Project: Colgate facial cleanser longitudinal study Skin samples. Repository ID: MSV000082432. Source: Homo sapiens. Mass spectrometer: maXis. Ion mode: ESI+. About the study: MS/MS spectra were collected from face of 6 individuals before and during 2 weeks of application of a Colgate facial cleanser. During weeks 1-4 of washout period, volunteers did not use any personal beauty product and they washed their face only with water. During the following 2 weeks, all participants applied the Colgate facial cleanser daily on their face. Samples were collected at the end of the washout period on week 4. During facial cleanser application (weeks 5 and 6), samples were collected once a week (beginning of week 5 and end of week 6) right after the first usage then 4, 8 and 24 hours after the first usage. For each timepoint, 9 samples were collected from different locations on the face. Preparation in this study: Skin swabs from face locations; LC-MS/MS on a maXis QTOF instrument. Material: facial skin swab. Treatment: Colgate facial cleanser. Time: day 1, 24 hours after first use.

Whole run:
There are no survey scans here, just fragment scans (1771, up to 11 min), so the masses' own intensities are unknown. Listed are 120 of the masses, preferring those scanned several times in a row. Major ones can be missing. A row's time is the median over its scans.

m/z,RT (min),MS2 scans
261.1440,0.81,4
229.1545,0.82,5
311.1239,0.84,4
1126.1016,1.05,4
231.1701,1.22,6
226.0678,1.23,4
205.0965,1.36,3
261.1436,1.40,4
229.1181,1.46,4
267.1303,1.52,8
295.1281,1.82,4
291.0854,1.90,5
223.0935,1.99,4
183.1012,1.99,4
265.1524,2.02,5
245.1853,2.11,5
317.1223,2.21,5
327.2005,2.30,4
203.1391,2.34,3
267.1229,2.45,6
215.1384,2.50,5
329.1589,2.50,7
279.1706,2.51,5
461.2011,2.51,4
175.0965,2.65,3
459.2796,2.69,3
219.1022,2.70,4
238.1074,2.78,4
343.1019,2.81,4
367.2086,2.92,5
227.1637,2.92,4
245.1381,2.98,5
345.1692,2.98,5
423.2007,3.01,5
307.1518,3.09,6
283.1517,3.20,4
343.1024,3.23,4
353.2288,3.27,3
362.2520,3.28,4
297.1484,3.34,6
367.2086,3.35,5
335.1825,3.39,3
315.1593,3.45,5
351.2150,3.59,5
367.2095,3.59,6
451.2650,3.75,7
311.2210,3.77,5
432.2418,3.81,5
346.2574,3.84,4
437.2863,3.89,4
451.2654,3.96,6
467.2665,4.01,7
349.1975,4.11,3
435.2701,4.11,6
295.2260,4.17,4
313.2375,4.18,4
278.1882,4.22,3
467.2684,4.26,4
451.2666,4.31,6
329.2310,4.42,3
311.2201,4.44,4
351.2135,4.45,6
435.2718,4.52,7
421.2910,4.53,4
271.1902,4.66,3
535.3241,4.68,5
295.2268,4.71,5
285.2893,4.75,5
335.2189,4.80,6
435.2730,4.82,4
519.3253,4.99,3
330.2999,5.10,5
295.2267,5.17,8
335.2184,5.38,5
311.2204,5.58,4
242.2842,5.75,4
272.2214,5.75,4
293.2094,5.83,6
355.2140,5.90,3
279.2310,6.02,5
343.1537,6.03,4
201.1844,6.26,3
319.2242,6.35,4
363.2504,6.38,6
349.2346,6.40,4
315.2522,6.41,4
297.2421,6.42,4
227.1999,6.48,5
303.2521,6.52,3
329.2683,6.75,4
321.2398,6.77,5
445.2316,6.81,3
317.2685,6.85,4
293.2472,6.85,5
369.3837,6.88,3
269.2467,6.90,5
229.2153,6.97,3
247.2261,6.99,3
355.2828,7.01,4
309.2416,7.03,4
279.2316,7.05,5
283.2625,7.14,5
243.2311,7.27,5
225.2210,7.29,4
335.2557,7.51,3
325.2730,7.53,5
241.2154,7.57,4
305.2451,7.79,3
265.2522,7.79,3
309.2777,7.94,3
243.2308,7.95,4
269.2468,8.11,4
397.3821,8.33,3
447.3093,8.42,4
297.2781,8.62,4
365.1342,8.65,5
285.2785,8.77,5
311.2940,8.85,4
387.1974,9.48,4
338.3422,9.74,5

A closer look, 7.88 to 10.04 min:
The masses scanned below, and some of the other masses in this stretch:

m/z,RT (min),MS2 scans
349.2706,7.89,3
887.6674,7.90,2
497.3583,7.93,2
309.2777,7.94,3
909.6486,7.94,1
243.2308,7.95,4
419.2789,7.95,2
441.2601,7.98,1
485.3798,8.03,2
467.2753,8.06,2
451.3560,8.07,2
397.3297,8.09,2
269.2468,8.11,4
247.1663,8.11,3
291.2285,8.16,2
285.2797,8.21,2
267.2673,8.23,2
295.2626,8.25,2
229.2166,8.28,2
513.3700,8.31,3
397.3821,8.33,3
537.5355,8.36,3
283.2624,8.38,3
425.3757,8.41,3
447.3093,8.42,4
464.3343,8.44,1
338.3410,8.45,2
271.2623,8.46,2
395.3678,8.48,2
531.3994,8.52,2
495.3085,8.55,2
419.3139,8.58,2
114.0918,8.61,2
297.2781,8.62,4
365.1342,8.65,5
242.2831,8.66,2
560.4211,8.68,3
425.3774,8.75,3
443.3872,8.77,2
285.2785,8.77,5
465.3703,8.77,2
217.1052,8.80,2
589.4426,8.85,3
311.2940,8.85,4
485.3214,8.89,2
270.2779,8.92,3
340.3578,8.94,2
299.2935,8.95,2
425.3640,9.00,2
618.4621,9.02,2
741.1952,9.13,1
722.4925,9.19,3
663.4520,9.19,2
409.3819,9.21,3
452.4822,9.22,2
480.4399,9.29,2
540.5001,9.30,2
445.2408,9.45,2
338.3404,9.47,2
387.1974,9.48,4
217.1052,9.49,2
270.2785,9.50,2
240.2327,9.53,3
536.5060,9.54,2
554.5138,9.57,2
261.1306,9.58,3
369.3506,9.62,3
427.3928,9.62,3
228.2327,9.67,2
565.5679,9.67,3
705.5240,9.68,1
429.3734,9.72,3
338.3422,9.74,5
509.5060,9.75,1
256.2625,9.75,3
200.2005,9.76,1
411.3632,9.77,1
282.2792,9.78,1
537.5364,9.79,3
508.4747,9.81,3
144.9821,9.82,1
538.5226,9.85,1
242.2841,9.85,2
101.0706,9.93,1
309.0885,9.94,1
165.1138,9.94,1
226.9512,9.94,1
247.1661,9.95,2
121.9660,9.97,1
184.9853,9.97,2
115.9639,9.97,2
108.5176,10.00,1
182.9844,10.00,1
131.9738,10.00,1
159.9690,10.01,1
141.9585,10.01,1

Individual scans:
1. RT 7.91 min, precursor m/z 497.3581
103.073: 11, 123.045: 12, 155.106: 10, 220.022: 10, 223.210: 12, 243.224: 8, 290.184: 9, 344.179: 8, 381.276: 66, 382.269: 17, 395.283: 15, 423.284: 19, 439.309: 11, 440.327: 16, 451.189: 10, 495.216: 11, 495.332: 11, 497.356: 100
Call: Composition C30H50NaO4+; not identified further. This scan alone may not settle the call.

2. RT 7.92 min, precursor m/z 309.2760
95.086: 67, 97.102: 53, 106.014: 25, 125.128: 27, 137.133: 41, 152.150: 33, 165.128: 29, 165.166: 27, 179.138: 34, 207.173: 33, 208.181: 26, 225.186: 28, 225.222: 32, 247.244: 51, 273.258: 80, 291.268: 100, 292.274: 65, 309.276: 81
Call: Ion formula probably C20H37O2+.
Annotated peaks: 95.086 = C7H11+; 97.102 = C7H13+; 137.133 = C10H17+; 165.128 = C11H17O+; 207.173 = C14H23O+; 225.222 = C15H29O+ (C5H8O lost); 273.258 = C20H33+ (2 H2O lost); 291.268 = C20H35O+ (H2O lost); 309.276 = precursor

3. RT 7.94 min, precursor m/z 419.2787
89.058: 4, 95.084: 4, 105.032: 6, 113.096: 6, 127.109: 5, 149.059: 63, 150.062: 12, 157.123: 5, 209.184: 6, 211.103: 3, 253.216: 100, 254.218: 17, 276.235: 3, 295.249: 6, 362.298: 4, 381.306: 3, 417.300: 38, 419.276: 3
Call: Ion formula probably C25H39O5+. This scan alone may not settle the call.
Annotated peaks: 95.084 = C7H11+; 105.032 = C7H5O+; 113.096 = C7H13O+; 149.059 = C9H9O2+; 157.123 = C9H17O2+; 253.216 = C16H29O2+; 419.276 = precursor

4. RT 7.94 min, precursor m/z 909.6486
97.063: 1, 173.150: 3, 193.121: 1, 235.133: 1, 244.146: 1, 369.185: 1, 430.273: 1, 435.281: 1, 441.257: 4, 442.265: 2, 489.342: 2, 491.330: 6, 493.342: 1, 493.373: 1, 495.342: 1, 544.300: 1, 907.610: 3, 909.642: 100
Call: Ion formula probably C46H94NaO15+. Another ion of the same compound would help confirm this.

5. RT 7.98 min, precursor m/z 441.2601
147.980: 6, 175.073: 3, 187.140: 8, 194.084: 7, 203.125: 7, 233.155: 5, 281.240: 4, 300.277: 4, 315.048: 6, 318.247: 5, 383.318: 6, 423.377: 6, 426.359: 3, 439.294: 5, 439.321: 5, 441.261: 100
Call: Ion formula probably C27H37O5+. This scan alone may not settle the call.

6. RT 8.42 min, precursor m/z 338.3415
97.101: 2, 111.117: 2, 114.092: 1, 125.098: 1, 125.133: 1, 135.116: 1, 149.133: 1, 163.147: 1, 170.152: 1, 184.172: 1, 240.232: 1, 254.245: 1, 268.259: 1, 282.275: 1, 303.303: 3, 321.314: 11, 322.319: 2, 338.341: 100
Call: [M+H]+ of FA 22:1 amide, C22H43NO.
Annotated peaks: 97.101 = C7H13+; 111.117 = C8H15+; 114.092 = C6H12NO+; 135.116 = C10H15+; 149.133 = C11H17+; 163.147 = C12H19+; 170.152 = C10H20NO+; 240.232 = C15H30NO+ (C7H14 lost); 254.245 = C16H32NO+ (C6H12 lost); 303.303 = C22H39+ (H2O + NH3 lost); 321.314 = C22H41O+ (NH3 lost); 338.341 = precursor

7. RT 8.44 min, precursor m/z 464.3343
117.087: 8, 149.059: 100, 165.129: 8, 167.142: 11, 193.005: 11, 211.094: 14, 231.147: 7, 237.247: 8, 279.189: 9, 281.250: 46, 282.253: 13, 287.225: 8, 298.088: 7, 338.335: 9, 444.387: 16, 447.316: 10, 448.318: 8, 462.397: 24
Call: Ion formula probably C27H46NO5+. This scan alone may not settle the call.
Annotated peaks: 149.059 = C9H9O2+; 167.142 = C11H19O+; 211.094 = C11H15O4+

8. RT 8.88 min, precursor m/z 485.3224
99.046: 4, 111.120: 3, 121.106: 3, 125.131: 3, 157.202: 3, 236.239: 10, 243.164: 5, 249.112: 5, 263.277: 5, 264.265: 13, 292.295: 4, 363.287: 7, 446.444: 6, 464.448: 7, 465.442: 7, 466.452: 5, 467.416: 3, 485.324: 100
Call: Small ions: 125.131 C9H17+. Formula: undetermined. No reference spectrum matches.

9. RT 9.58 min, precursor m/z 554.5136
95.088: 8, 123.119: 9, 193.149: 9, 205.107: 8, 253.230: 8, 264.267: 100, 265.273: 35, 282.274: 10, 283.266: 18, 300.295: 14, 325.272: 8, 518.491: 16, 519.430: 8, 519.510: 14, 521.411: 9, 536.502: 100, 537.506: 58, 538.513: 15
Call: Probably Cer 34:1;O3, C34H67NO4, as [M+H]+.
Annotated peaks: 264.267 = C18H34N+; 325.272 = C20H37O3+; 518.491 = C34H64NO2+ (2 H2O lost); 536.502 = C34H66NO3+ (H2O lost)

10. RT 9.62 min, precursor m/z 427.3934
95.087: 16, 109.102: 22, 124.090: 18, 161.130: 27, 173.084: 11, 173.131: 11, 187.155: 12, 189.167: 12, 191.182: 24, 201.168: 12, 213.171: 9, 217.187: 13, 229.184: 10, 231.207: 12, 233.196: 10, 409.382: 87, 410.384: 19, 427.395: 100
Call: Composition C30H51O+; not identified further.

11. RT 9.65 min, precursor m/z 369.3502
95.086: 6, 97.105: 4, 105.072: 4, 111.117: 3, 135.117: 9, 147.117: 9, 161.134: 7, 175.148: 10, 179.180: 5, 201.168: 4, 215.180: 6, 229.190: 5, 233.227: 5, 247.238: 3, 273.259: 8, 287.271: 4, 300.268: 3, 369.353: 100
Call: [M+H-H2O]+ of C27H46O; a weak lead is Cholesterol, CC(C)CCCC(C)C1CCC2C3CC=C4CC(O)CCC4(C)C3CCC12C or something close to it.

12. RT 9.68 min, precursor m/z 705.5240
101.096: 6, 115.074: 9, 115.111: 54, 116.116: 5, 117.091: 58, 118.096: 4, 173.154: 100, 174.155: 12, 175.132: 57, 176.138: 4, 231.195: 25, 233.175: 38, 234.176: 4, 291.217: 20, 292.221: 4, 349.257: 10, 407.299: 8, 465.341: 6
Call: Ranked ion formulas (unconfirmed): C37H73N2O10+ 0.09. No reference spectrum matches.

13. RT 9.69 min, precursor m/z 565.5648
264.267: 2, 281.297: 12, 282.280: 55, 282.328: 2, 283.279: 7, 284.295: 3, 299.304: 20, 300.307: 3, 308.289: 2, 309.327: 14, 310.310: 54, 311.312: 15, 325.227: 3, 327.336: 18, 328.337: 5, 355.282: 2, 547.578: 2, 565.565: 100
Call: Likely N-[2-(hexadecanoylamino)ethyl]octadecanamide, CCCCCCCCCCCCCCCCCC(=O)NCCNC(=O)CCCCCCCCCCCCCCC or a close isomer (C36H72N2O2, [M+H]+).
Annotated peaks: 282.280 = C18H36NO+; 284.295 = C18H38NO+; 299.304 = C18H39N2O+; 309.327 = C20H41N2+; 310.310 = C20H40NO+; 327.336 = C20H43N2O+; 565.565 = precursor

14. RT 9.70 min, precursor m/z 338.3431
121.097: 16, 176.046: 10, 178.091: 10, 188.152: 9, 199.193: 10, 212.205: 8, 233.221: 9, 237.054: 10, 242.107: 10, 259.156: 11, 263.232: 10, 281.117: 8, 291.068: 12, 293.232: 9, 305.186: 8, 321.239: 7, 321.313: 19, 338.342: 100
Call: Ion formula probably C22H44NO+. This scan alone may not settle the call.

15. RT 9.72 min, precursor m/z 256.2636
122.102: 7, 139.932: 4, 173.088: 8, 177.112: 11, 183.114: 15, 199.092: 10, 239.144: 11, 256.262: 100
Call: Ion formula probably C16H34NO+.

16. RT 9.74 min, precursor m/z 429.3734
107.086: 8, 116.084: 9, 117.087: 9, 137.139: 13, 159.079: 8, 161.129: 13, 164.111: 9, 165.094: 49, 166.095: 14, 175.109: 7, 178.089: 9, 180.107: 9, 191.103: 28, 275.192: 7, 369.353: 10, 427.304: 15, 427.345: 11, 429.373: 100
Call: Composition C29H49O2+; not identified further. This scan alone may not settle the call. Much of the strong signal is not assigned to this ion.

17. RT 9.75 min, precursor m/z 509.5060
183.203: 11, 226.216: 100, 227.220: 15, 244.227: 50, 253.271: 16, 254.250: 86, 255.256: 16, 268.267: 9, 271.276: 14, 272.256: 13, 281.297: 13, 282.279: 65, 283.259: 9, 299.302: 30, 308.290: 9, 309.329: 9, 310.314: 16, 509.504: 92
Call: Ion formula probably C32H65N2O2+. This scan alone may not settle the call.
Possible structures for C32H64N2O2 [M+H]+ (probability): N-[2-(tetradecanoylamino)ethyl]hexadecanamide, CCCCCCCCCCCCCCCC(=O)NCCNC(=O)CCCCCCCCCCCCC 0.10; not listed 0.90
Annotated peaks: 226.216 = C14H28NO+; 244.227 = C14H30NO2+; 272.256 = C16H34NO2+; 282.279 = C18H36NO+; 509.504 = precursor

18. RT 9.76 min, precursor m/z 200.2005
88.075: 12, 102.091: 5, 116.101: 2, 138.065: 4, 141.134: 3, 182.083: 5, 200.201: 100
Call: Ion C12H26NO+, likely [M+H]+ of C12H25NO; structure open.
Possible structures for C12H25NO [M+H]+ (probability): Dodecanamide, CCCCCCCCCCCC(N)=O 0.47; N,N-Dimethyldecanamide, CCCCCCCCCC(=O)N(C)C 0.03; not listed 0.50
Annotated peaks: 88.075 = C4H10NO+; 102.091 = C5H12NO+ (C7H14 lost); 200.201 = precursor

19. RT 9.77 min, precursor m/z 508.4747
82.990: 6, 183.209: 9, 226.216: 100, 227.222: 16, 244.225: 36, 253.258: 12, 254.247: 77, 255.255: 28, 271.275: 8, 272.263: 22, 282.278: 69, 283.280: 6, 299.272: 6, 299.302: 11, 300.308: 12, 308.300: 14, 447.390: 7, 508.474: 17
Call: Probably Cer 32:2;O2, C32H61NO3, as [M+H]+.
Annotated peaks: 183.209 = C13H27+; 226.216 = C14H28NO+; 244.225 = C14H30NO2+; 254.247 = C16H32NO+; 282.278 = C18H36NO+; 508.474 = precursor

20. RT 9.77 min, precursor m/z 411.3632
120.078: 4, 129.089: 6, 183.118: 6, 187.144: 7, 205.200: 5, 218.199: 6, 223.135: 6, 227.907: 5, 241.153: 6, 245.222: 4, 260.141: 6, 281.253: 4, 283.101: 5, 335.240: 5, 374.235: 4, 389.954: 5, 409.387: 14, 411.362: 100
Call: Ion formula probably C29H47O+. This scan alone may not settle the call.

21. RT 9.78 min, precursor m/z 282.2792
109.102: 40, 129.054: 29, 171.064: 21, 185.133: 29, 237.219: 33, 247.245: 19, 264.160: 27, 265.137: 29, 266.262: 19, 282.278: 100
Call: Ion formula probably C18H36NO+.

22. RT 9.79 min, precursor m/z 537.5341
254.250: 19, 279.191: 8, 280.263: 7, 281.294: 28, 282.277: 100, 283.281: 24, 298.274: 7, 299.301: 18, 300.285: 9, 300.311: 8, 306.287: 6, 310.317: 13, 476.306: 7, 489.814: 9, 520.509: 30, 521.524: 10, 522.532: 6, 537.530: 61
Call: Ion C34H69N2O2+, likely [M+H]+ of C34H68N2O2; structure open.
Possible structures for C34H68N2O2 [M+H]+ (probability): N-[2-(hexadecanoylamino)ethyl]hexadecanamide, CCCCCCCCCCCCCCCC(=O)NCCNC(=O)CCCCCCCCCCCCCCC 0.20; 2-hexyl-N-[2-(2-hexyldecanoylamino)ethyl]decanamide, CCCCCCCCC(CCCCCC)C(=O)NCCNC(=O)C(CCCCCC)CCCCCCCC 0.04; 2-[2-(hexadecanoylamino)ethyl]hexadecanamide, CCCCCCCCCCCCCCCC(=O)NCCC(CCCCCCCCCCCCCC)C(N)=O 0.03; not listed 0.73
Annotated peaks: 280.263 = C18H34NO+; 281.294 = C18H37N2+; 282.277 = C18H36NO+; 298.274 = C18H36NO2+; 520.509 = C34H66NO2+ (NH3 lost); 537.530 = precursor

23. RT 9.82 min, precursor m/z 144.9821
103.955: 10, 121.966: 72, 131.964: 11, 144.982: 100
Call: Ion formula probably C2H7ClO3P+. This scan alone may not settle the call.

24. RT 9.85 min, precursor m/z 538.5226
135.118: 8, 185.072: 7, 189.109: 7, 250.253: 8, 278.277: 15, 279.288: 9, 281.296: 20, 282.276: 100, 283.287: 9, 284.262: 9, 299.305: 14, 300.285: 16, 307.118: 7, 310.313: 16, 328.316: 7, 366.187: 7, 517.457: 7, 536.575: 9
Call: Ion formula probably C34H68NO3+.
Annotated peaks: 135.118 = C10H15+; 250.253 = C17H32N+; 282.276 = C18H36NO+

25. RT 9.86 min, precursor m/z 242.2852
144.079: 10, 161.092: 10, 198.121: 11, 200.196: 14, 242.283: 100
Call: Ion formula probably C16H36N+.

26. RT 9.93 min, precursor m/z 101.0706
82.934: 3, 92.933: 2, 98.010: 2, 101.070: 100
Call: Ion C4H9N2O+, likely [M+H]+ of C4H8N2O; structure open.

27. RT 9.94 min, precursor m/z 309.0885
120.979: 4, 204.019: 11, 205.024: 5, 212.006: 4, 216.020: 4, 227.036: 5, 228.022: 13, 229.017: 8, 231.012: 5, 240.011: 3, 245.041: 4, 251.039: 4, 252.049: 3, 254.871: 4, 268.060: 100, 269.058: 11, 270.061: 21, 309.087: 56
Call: Ion formula probably C17H14ClN4+. This scan alone may not settle the call. Much of the strong signal is not assigned to this ion.

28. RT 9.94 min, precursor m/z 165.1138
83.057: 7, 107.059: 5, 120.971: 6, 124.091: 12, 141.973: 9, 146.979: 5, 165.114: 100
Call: Ion formula probably C8H13N4+. This scan alone may not settle the call.

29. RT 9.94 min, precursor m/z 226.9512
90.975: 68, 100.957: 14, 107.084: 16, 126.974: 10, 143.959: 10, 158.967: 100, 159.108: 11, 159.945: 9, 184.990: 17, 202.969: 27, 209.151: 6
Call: Reads as salt cluster ion.

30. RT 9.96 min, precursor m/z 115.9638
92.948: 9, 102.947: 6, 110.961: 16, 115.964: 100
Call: Reads as inorganic or metal-containing ion. This scan alone may not settle the call.

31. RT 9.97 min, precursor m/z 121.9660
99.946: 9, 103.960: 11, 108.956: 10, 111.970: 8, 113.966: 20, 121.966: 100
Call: Reads as inorganic or metal-containing ion. This scan alone may not settle the call.

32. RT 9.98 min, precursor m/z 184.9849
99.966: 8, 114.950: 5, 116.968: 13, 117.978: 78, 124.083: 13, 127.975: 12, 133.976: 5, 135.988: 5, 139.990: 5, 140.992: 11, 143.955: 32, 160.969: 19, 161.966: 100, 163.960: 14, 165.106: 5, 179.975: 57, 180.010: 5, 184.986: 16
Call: Reads as inorganic or metal-containing ion.

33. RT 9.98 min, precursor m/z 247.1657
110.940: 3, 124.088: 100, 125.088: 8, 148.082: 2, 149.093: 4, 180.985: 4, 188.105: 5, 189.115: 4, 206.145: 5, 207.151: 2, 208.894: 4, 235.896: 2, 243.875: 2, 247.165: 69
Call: Composition C12H19N6+; not identified further. This scan alone may not settle the call.
Annotated peaks: 124.088 = C6H10N3+; 247.165 = precursor

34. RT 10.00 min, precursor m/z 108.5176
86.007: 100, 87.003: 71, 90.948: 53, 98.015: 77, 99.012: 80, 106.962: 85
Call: Reads as inorganic or metal-containing ion. This scan alone may not settle the call.

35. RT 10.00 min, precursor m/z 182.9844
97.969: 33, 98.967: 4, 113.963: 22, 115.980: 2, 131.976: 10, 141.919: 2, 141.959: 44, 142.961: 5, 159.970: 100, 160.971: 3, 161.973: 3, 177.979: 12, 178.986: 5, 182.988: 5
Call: Reads as inorganic or metal-containing ion.

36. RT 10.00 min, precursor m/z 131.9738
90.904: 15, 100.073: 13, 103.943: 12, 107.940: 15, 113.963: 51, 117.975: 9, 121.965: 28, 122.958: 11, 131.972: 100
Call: Reads as inorganic or metal-containing ion.

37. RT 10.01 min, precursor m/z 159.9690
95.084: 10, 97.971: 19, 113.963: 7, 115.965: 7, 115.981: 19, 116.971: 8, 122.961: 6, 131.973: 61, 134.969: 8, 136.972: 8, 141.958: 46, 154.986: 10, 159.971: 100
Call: Probably not a sample metabolite as such: iron adduct ion, FeC3H6NO3+.

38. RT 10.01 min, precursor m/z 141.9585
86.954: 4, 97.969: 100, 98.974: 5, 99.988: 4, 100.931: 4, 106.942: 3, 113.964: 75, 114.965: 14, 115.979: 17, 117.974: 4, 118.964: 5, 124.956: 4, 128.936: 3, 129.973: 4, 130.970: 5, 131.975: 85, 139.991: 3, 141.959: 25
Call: Reads as inorganic or metal-containing ion.

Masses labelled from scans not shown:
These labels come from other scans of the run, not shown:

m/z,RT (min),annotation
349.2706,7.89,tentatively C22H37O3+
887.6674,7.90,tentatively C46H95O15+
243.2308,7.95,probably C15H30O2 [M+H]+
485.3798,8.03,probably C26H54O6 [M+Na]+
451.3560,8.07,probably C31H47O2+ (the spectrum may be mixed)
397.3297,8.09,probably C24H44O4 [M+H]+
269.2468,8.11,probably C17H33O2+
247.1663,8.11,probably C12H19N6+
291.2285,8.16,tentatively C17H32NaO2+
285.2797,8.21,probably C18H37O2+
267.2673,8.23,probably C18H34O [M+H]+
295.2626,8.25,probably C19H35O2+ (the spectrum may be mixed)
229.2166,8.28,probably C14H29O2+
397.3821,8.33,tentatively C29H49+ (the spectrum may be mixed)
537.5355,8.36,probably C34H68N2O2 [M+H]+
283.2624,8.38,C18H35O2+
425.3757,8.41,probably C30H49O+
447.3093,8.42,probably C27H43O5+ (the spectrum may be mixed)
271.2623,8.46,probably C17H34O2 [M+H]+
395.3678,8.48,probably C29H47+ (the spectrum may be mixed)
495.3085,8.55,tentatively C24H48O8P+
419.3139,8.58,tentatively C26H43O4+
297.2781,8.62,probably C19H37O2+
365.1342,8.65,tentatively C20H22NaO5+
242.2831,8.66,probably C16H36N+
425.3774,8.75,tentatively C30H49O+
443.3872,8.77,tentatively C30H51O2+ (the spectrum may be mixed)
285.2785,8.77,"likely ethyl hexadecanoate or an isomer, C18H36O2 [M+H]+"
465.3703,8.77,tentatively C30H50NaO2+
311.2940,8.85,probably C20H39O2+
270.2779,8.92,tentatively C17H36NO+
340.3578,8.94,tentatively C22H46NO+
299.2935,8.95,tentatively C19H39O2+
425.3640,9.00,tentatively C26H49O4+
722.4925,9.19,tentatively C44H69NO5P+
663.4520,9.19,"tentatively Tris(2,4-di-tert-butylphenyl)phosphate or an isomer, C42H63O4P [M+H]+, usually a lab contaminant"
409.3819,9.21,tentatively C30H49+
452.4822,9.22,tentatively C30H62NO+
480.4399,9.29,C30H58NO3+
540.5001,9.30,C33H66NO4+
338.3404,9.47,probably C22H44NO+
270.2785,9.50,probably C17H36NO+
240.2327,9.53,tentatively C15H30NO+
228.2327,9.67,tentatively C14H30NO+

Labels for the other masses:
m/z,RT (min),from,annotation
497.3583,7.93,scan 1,probably C30H50NaO4+
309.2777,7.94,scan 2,tentatively C20H37O2+
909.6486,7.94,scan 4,tentatively C46H94NaO15+
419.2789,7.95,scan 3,tentatively C25H39O5+
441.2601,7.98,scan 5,tentatively C27H37O5+
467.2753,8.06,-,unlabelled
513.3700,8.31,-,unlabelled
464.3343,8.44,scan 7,tentatively C27H46NO5+
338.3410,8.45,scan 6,"FA 22:1 amide, C22H43NO [M+H]+, usually a lab contaminant"
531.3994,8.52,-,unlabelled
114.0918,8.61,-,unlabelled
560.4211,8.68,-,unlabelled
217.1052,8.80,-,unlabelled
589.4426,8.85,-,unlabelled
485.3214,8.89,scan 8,unlabelled
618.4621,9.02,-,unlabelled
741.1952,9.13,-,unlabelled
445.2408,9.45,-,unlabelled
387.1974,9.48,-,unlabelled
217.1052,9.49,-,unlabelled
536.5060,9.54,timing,probably [M+H-H2O]+ of the molecule that gives 554.5138 (likely Cer 34:1;O3)
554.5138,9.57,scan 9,"likely Cer 34:1;O3, C34H67NO4 [M+H]+"
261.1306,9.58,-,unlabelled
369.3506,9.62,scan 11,"tentatively Cholesterol or an isomer, C27H46O [M+H-H2O]+"
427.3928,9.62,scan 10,probably C30H51O+
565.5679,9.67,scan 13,"likely N-[2-(hexadecanoylamino)ethyl]octadecanamide or an isomer, C36H72N2O2 [M+H]+, usually a lab contaminant"
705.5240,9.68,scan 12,unlabelled
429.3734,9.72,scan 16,probably C29H49O2+ (the spectrum may be mixed)
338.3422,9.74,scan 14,tentatively C22H44NO+
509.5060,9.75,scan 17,tentatively C32H65N2O2+
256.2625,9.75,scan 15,tentatively C16H34NO+
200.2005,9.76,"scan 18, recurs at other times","probably C12H25NO [M+H]+ (perhaps background, or a peak's tail)"
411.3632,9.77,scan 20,tentatively C29H47O+
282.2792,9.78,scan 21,tentatively C18H36NO+
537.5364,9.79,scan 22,probably C34H68N2O2 [M+H]+
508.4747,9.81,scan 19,"likely Cer 32:2;O2, C32H61NO3 [M+H]+"
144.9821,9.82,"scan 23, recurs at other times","tentatively C2H7ClO3P+ (perhaps background, or a peak's tail)"
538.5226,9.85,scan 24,tentatively C34H68NO3+
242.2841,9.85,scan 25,tentatively C16H36N+
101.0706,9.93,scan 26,probably C4H8N2O [M+H]+
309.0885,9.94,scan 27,tentatively C17H14ClN4+ (the spectrum may be mixed)
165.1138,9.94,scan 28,tentatively C8H13N4+
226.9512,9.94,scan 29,probably a salt cluster ion
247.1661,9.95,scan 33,probably C12H19N6+
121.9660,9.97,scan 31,probably an inorganic or metal-containing ion
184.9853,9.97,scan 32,probably an inorganic or metal-containing ion
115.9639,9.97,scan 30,probably an inorganic or metal-containing ion
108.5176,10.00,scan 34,probably an inorganic or metal-containing ion
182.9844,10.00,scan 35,probably an inorganic or metal-containing ion
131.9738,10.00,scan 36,probably an inorganic or metal-containing ion
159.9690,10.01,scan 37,probably an iron adduct ion
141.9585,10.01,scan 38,probably an inorganic or metal-containing ion

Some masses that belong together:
- At 9.57 min, 2 masses probably come from one molecule, likely Cer 34:1;O3 (C34H67NO4): 554.5138 [M+H]+ and 536.5060 [M+H-H2O]+.